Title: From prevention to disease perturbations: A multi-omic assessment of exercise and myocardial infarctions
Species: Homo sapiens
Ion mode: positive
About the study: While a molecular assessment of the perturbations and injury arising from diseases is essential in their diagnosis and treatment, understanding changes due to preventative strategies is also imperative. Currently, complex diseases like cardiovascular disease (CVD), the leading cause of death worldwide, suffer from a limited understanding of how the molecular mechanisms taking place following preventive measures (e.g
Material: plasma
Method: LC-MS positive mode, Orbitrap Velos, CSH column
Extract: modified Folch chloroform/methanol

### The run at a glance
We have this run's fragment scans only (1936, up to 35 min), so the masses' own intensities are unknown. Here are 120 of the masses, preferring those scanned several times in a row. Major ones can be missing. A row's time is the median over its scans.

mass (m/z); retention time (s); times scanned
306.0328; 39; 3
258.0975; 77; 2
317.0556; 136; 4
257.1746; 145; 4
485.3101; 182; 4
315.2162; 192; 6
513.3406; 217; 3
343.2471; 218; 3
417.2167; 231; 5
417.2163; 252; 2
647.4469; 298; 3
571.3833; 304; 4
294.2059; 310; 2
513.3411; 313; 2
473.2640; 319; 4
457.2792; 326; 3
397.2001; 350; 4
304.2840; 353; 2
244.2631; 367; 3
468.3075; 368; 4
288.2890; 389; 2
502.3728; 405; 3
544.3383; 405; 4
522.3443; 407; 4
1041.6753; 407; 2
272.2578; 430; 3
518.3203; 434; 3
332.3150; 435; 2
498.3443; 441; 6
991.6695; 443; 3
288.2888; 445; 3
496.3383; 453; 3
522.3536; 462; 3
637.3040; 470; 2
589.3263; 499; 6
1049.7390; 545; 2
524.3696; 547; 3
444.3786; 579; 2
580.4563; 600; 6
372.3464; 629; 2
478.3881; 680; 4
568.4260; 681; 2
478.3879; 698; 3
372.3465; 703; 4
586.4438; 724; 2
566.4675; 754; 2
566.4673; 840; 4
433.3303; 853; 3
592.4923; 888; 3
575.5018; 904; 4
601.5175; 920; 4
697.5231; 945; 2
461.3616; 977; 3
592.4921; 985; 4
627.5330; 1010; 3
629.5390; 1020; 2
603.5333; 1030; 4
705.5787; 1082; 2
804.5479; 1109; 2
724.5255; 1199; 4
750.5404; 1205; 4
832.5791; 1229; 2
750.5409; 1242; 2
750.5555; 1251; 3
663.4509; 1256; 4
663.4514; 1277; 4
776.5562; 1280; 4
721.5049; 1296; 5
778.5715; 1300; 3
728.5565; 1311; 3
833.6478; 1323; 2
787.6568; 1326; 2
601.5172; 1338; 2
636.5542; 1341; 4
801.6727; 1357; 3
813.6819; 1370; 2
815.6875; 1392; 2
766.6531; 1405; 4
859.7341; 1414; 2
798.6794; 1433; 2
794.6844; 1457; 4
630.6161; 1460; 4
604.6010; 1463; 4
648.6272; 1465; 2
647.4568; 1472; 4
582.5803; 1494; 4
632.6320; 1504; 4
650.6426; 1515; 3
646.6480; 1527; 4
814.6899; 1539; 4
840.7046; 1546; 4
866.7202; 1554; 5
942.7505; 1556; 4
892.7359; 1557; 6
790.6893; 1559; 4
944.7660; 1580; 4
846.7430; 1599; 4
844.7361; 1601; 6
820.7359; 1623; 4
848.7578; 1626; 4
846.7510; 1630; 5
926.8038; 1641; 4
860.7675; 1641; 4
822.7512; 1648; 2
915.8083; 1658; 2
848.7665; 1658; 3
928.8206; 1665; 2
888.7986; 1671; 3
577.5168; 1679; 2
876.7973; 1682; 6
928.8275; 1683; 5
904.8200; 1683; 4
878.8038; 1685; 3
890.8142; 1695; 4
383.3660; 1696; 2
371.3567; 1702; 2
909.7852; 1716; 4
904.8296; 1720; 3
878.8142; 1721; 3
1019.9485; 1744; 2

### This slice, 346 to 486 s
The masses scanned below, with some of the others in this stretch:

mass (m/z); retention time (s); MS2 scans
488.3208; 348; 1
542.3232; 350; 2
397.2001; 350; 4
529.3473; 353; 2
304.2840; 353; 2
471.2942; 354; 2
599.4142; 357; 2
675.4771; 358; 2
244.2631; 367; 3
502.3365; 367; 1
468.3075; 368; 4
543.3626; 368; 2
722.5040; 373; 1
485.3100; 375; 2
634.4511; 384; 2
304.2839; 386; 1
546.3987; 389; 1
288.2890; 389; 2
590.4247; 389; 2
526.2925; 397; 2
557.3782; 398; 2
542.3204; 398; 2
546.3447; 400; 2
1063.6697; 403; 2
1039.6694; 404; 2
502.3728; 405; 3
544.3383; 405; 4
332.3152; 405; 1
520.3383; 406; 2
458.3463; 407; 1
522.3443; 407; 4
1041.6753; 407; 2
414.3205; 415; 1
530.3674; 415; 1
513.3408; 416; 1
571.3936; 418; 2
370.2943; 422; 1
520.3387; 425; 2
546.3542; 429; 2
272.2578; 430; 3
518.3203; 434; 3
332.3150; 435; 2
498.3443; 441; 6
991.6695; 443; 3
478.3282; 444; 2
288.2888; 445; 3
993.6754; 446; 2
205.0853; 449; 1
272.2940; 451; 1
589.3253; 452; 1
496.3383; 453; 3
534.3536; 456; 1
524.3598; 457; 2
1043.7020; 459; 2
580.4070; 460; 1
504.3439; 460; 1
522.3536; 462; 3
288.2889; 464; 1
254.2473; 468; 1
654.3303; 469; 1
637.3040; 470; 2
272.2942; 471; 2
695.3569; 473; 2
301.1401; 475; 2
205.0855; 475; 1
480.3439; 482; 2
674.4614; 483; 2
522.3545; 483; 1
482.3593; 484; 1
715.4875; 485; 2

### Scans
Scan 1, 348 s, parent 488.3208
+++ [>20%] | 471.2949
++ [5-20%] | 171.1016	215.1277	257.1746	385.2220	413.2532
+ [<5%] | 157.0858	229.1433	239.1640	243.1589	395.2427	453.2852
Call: Fragments: 471.2949 C25H43O8+, 257.1746 C14H25O4+. Formula only (level 4): C25H42O8, [M+NH4]+.

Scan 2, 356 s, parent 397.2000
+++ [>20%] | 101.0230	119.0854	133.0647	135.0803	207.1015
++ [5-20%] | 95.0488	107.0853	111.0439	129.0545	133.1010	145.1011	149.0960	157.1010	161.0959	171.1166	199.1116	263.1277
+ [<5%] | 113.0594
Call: Assigned ions: 207.1015 C12H15O3+, 135.0803 C9H11O+, 119.0854 C9H11+. Tentative composition C24H29O5+. Estimated probability 0.58.

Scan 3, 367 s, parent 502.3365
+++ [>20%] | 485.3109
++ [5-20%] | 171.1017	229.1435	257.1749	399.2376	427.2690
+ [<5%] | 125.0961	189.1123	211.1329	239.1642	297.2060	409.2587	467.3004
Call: Assigned ions: 485.3109 C26H45O8+, 427.2690 C23H39O7+, 257.1749 C14H25O4+, 171.1017 C9H15O3+. C26H48NO8+; most likely C26H44O8 as [M+NH4]+. No structure assigned. Estimated probability 0.95.

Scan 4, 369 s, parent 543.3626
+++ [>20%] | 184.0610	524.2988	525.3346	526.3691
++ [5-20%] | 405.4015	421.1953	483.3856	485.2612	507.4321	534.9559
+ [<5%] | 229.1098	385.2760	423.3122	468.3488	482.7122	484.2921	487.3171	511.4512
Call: The ion is C28H51N2O8+. Another ion of the same compound would help confirm this.

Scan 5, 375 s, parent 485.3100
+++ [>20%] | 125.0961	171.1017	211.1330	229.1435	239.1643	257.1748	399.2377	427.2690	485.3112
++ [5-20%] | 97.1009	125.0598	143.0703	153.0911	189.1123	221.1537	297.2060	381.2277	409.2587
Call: Fragments: 257.1748 C14H25O4+, 229.1435 C12H21O4+, 171.1017 C9H15O3+. Tentative composition C26H45O8+. Estimated probability 0.70.

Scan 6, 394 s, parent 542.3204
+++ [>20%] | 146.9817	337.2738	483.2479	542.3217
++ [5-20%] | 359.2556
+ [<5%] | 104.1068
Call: Assigned product ions: 483.2479 C23H41NaO7P+, 337.2738 C21H37O3+, 146.9817 C2H5NaO4P+. C26H50NNaO7P+; most likely C26H50NO7P as [M+Na]+. No structure assigned. Estimated probability 0.96.

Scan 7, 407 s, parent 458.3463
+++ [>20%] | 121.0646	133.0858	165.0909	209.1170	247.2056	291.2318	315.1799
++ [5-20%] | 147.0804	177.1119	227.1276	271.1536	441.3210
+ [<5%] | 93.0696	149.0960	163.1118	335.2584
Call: Assigned ions: 315.1799 C16H27O6+, 247.2056 C17H27O+, 209.1170 C12H17O3+, 165.0909 C10H13O2+, 147.0804 C10H11O+, 121.0646 C8H9O+. C25H48NO6+; most likely C25H44O6 as [M+NH4]+. No structure assigned. Estimated probability 1.00.
Ranked candidates for C25H44O6 [M+NH4]+: CCCCCCC(C)(C)c1ccc(OCCOCCOCCOCCOCCO)cc1 (0.43); CCCCCCCCCc1ccc(OCCOCCOCCOCCOCCO)cc1 (0.11); CCCCCC(C)(CC)c1ccc(OCCOCCOCCOCCOCCO)cc1 (0.04); CCC(C)CCC(CC)c1ccc(OCCOCCOCCOCCOCCO)cc1 (0.04); not listed (0.38)

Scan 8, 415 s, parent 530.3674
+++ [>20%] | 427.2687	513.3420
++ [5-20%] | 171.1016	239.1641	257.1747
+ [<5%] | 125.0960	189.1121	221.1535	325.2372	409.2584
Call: Assigned product ions: 513.3420 C28H49O8+, 427.2687 C23H39O7+, 257.1747 C14H25O4+. C28H52NO8+; most likely C28H48O8 as [M+NH4]+. No structure assigned. Estimated probability 0.84.
Ranked candidates for C28H48O8 [M+NH4]+: CC1(C)COC(=O)CCCCCCCC(=O)OCC(C)(C)COC(=O)CCCCCCCC(=O)OC1 (in silico) (0.14); not listed (0.86)

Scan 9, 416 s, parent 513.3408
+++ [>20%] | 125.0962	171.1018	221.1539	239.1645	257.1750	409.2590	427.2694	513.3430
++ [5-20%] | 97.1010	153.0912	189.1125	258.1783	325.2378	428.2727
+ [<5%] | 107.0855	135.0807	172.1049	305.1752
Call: Elutes with scan 8, and the two masses fit one molecule, C28H48O8, as [M+NH4]+ there and [M+H]+ here. That would make the ion C28H49O8+.

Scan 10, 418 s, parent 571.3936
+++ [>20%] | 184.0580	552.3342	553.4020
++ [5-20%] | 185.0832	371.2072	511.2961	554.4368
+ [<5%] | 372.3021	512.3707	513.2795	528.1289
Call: Tentative composition C30H55N2O8+. Another ion of the same compound would help confirm this. Much of the strong signal is not assigned to this ion.

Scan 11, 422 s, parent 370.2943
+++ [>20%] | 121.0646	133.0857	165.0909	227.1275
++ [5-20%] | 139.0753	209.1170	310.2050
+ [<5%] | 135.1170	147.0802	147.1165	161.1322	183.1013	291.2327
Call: Fragments: 227.1275 C12H19O4+, 165.0909 C10H13O2+, 139.0753 C8H11O2+, 121.0646 C8H9O+. C21H40NO4+; most likely C21H36O4 as [M+NH4]+. No structure assigned. Estimated probability 0.96.
Ranked candidates for C21H36O4 [M+NH4]+: CCCCCCC(C)(C)c1ccc(OCCOCCOCCO)cc1 (0.29); not listed (0.71)

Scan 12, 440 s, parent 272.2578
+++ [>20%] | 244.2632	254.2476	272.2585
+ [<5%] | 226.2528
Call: Fragments: 254.2476 C16H32NO+, 244.2632 C15H34NO+. C16H34NO2+; most likely C16H33NO2 as [M+H]+. No structure assigned. Estimated probability 0.84.

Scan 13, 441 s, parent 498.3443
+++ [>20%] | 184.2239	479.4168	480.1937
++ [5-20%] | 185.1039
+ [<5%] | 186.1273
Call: Tentative composition C24H51NO7P+. The selected precursor is its M+2 isotope peak.

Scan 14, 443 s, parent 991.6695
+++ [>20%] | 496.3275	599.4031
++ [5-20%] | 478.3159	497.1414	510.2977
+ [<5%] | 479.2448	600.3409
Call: The ion is C48H101N2O14P2+. A better scan would help confirm this. Estimated probability 0.96.

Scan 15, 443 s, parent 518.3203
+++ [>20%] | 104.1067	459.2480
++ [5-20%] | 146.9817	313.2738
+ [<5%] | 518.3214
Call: Fragments: 459.2480 C21H41NaO7P+, 313.2738 C19H37O3+, 146.9817 C2H5NaO4P+, 104.1067 C5H14NO+. Probably LPC 16:0, C24H50NO7P, as [M+Na]+. Estimated probability 0.73.

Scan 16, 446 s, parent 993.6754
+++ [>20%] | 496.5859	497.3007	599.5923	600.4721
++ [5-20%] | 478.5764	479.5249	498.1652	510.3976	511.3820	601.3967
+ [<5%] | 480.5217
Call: The ion is C48H101N2O14P2+. The selected precursor is its M+2 isotope peak.

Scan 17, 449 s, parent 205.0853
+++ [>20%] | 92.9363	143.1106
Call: Tentative composition C12H13O3+. A better scan would help confirm this.

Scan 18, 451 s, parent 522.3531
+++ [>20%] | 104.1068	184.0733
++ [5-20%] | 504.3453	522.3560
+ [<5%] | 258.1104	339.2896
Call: Assigned product ions: 504.3453 C26H51NO6P+, 184.0733 C5H15NO4P+, 104.1068 C5H14NO+. LPC 18:1, C26H52NO7P, [M+H]+; lysophosphatidylcholine by its class-specific fragments.

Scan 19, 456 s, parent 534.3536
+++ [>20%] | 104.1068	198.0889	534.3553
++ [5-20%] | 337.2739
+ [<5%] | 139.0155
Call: Fragment formulas: 337.2739 C21H37O3+, 198.0889 C6H17NO4P+, 104.1068 C5H14NO+. The ion is C27H53NO7P+. Estimated probability 0.99.
Ranked candidates for C27H53NO7P [M]+: CCCCCC=CCC=CCCCCCCCC(=O)OCC(O)COP(=O)(OC)OCC[N+](C)(C)C (in silico) (0.13); not listed (0.87)

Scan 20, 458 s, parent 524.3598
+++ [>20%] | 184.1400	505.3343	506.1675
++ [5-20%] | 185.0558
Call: Tentative composition C26H53NO7P+. The selected precursor is its M+2 isotope peak.

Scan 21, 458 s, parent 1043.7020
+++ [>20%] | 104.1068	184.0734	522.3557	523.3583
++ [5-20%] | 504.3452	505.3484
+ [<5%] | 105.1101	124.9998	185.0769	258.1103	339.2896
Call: Appears at about the same time as scan 18, and together they fit one molecule, C26H52NO7P, as [M+H]+ there and [2M+H]+ here. So this ion is probably C52H105N2O14P2+.

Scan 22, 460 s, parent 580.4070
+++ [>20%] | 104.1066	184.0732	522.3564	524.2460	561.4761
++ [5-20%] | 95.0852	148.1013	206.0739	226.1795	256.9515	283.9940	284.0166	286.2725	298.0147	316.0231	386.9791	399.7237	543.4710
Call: Tentative composition C28H59N3O7P+. A better scan would help confirm this. Estimated probability 0.72.

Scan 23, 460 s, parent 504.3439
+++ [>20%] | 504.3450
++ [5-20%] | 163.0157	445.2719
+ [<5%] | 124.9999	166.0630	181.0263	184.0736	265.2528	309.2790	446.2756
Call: Assigned ions: 445.2719 C23H42O6P+, 163.0157 C5H8O4P+. The ion is C26H51NO6P+. Estimated probability 0.98. Class: Glycerophospholipids.

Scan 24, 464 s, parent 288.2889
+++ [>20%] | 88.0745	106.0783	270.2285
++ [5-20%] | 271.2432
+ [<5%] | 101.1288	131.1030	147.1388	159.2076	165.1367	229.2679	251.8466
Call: Tentative composition C17H38NO2+. A better scan would help confirm this.

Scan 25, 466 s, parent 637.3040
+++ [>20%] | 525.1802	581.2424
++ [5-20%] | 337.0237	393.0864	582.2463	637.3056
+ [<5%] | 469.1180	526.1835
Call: Peaks explained: 581.2424 C29H43O8P2+, 525.1802 C25H35O8P2+. Tentative composition C33H51O8P2+. Estimated probability 0.58.
Ranked candidates for C33H50O8P2 [M+H]+: CC(C)(C)c1ccc(OP2(=O)OCC3(CO2)COP(=O)(Oc2ccc(C(C)(C)C)cc2C(C)(C)C)OC3)c(C(C)(C)C)c1 (0.47); not listed (0.53)

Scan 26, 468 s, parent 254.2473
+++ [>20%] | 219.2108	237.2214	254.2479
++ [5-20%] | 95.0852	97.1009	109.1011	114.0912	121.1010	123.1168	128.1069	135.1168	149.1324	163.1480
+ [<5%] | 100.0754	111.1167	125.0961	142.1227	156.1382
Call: Fragment formulas: 237.2214 C16H29O+, 219.2108 C16H27+, 135.1168 C10H15+, 97.1009 C7H13+. C16H32NO+; most likely C16H31NO as [M+H]+. No structure assigned. Estimated probability 0.91.

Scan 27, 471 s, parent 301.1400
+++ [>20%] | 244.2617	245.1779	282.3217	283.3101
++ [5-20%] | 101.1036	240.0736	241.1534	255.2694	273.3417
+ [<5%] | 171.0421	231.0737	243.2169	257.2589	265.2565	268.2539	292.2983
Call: Tentative composition C16H22NaO4+. Another ion of the same compound would help confirm this. Much of the strong signal is not assigned to this ion.

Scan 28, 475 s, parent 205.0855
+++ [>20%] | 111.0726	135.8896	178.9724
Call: Tentative composition C12H13O3+.

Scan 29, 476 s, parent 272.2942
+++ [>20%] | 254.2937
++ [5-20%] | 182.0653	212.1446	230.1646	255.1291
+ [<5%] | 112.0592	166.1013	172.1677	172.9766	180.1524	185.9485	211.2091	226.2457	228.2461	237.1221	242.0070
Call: Tentative composition C17H38NO+. A better scan would help confirm this. Much of the strong signal is not assigned to this ion.

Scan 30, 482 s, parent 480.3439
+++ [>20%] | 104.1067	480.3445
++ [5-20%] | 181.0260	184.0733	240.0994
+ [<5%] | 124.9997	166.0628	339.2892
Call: Assigned ions: 240.0994 C8H19NO5P+, 104.1067 C5H14NO+. C24H51NO6P+; most likely C24H50NO6P as [M+H]+. No structure assigned. Estimated probability 0.96. Class: Glycerophospholipids.

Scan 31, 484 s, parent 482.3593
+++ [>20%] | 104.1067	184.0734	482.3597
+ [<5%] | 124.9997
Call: Assigned ions: 184.0734 C5H15NO4P+, 124.9997 C2H6O4P+, 104.1067 C5H14NO+. Probably LPC O-16:0, C24H52NO6P, as [M+H]+. Estimated probability 0.84.

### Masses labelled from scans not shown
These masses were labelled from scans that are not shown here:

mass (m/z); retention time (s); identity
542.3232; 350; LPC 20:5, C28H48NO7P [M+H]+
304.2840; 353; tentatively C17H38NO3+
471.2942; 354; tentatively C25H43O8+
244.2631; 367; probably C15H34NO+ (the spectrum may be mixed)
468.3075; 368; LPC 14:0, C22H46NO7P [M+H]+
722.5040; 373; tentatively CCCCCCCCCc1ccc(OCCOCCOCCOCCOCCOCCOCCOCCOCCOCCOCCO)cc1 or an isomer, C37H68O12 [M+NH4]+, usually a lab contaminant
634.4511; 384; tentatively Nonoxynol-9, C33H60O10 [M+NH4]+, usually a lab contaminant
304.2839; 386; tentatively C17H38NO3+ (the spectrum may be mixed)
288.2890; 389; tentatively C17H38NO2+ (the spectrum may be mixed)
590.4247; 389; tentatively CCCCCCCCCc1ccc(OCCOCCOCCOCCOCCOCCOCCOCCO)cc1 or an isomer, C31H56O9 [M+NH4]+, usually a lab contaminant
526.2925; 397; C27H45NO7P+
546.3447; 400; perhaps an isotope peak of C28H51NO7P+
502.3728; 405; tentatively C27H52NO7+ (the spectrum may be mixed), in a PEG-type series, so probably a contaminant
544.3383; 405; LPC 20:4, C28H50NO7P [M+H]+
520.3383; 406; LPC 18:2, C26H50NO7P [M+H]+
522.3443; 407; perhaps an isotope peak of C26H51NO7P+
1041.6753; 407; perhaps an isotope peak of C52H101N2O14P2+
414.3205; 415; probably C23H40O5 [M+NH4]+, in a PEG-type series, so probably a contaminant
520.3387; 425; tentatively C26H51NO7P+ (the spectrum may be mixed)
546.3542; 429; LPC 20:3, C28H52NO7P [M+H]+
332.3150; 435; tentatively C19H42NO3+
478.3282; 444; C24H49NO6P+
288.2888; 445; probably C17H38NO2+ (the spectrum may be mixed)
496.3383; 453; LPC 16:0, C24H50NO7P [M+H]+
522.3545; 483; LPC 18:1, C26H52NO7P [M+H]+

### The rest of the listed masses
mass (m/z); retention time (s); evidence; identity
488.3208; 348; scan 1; probably C25H42O8 [M+NH4]+
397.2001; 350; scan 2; tentatively C24H29O5+
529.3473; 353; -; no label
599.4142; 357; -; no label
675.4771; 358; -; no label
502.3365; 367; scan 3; probably C26H44O8 [M+NH4]+
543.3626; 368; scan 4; probably C28H51N2O8+
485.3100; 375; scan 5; tentatively C26H45O8+
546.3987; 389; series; probably an ethoxylated polymer, one of a series 44.026 Da apart in neutral mass
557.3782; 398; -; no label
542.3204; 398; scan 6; probably C26H50NO7P [M+Na]+
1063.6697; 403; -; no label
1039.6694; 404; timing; probably [2M+H]+ of the molecule that gives 520.3383 (LPC 18:2)
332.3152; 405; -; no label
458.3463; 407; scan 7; probably C25H44O6 [M+NH4]+, in a PEG-type series, so probably a contaminant
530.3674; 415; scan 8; probably C28H48O8 [M+NH4]+
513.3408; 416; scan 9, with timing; probably [M+H]+ of the molecule that gives 530.3674 (C28H48O8)
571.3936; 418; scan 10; tentatively C30H55N2O8+ (the spectrum may be mixed)
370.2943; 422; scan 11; probably C21H36O4 [M+NH4]+, in a PEG-type series, so probably a contaminant
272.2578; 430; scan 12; probably C16H33NO2 [M+H]+
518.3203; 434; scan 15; likely LPC 16:0, C24H50NO7P [M+Na]+
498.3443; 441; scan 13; perhaps an isotope peak of C24H51NO7P+
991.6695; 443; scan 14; probably C48H101N2O14P2+
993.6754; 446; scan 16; perhaps an isotope peak of C48H101N2O14P2+
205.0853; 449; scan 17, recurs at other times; tentatively C12H13O3+ (perhaps background, or a peak's tail)
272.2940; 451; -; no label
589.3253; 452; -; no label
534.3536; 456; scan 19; C27H53NO7P+
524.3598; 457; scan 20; perhaps an isotope peak of C26H53NO7P+
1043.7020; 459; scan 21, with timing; probably [2M+H]+ of the molecule that gives 522.3536 (LPC 18:1)
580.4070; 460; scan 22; tentatively C28H59N3O7P+
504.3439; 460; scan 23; C26H51NO6P+
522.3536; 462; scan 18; LPC 18:1, C26H52NO7P [M+H]+
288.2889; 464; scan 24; tentatively C17H38NO2+
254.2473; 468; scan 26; probably C16H31NO [M+H]+
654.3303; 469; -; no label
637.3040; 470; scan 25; tentatively C33H51O8P2+
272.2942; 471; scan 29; tentatively C17H38NO+ (the spectrum may be mixed)
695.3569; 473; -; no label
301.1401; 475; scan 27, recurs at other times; tentatively C16H22NaO4+ (the spectrum may be mixed) (perhaps background, or a peak's tail)
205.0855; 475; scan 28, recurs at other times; tentatively C12H13O3+ (perhaps background, or a peak's tail)
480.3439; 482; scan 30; probably C24H50NO6P [M+H]+
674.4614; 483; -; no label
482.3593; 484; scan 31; likely LPC O-16:0, C24H52NO6P [M+H]+
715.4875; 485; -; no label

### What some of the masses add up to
- At 406 s, 2 masses probably come from one molecule, LPC 18:2 (C26H50NO7P): 520.3383 [M+H]+ and 1039.6694 [2M+H]+.
- At 415 s, 2 masses probably come from one molecule, C28H48O8: 530.3674 [M+NH4]+ and 513.3408 [M+H]+.
- At 462 s, 2 masses probably come from one molecule, LPC 18:1 (C26H52NO7P): 522.3536 [M+H]+ and 1043.7020 [2M+H]+.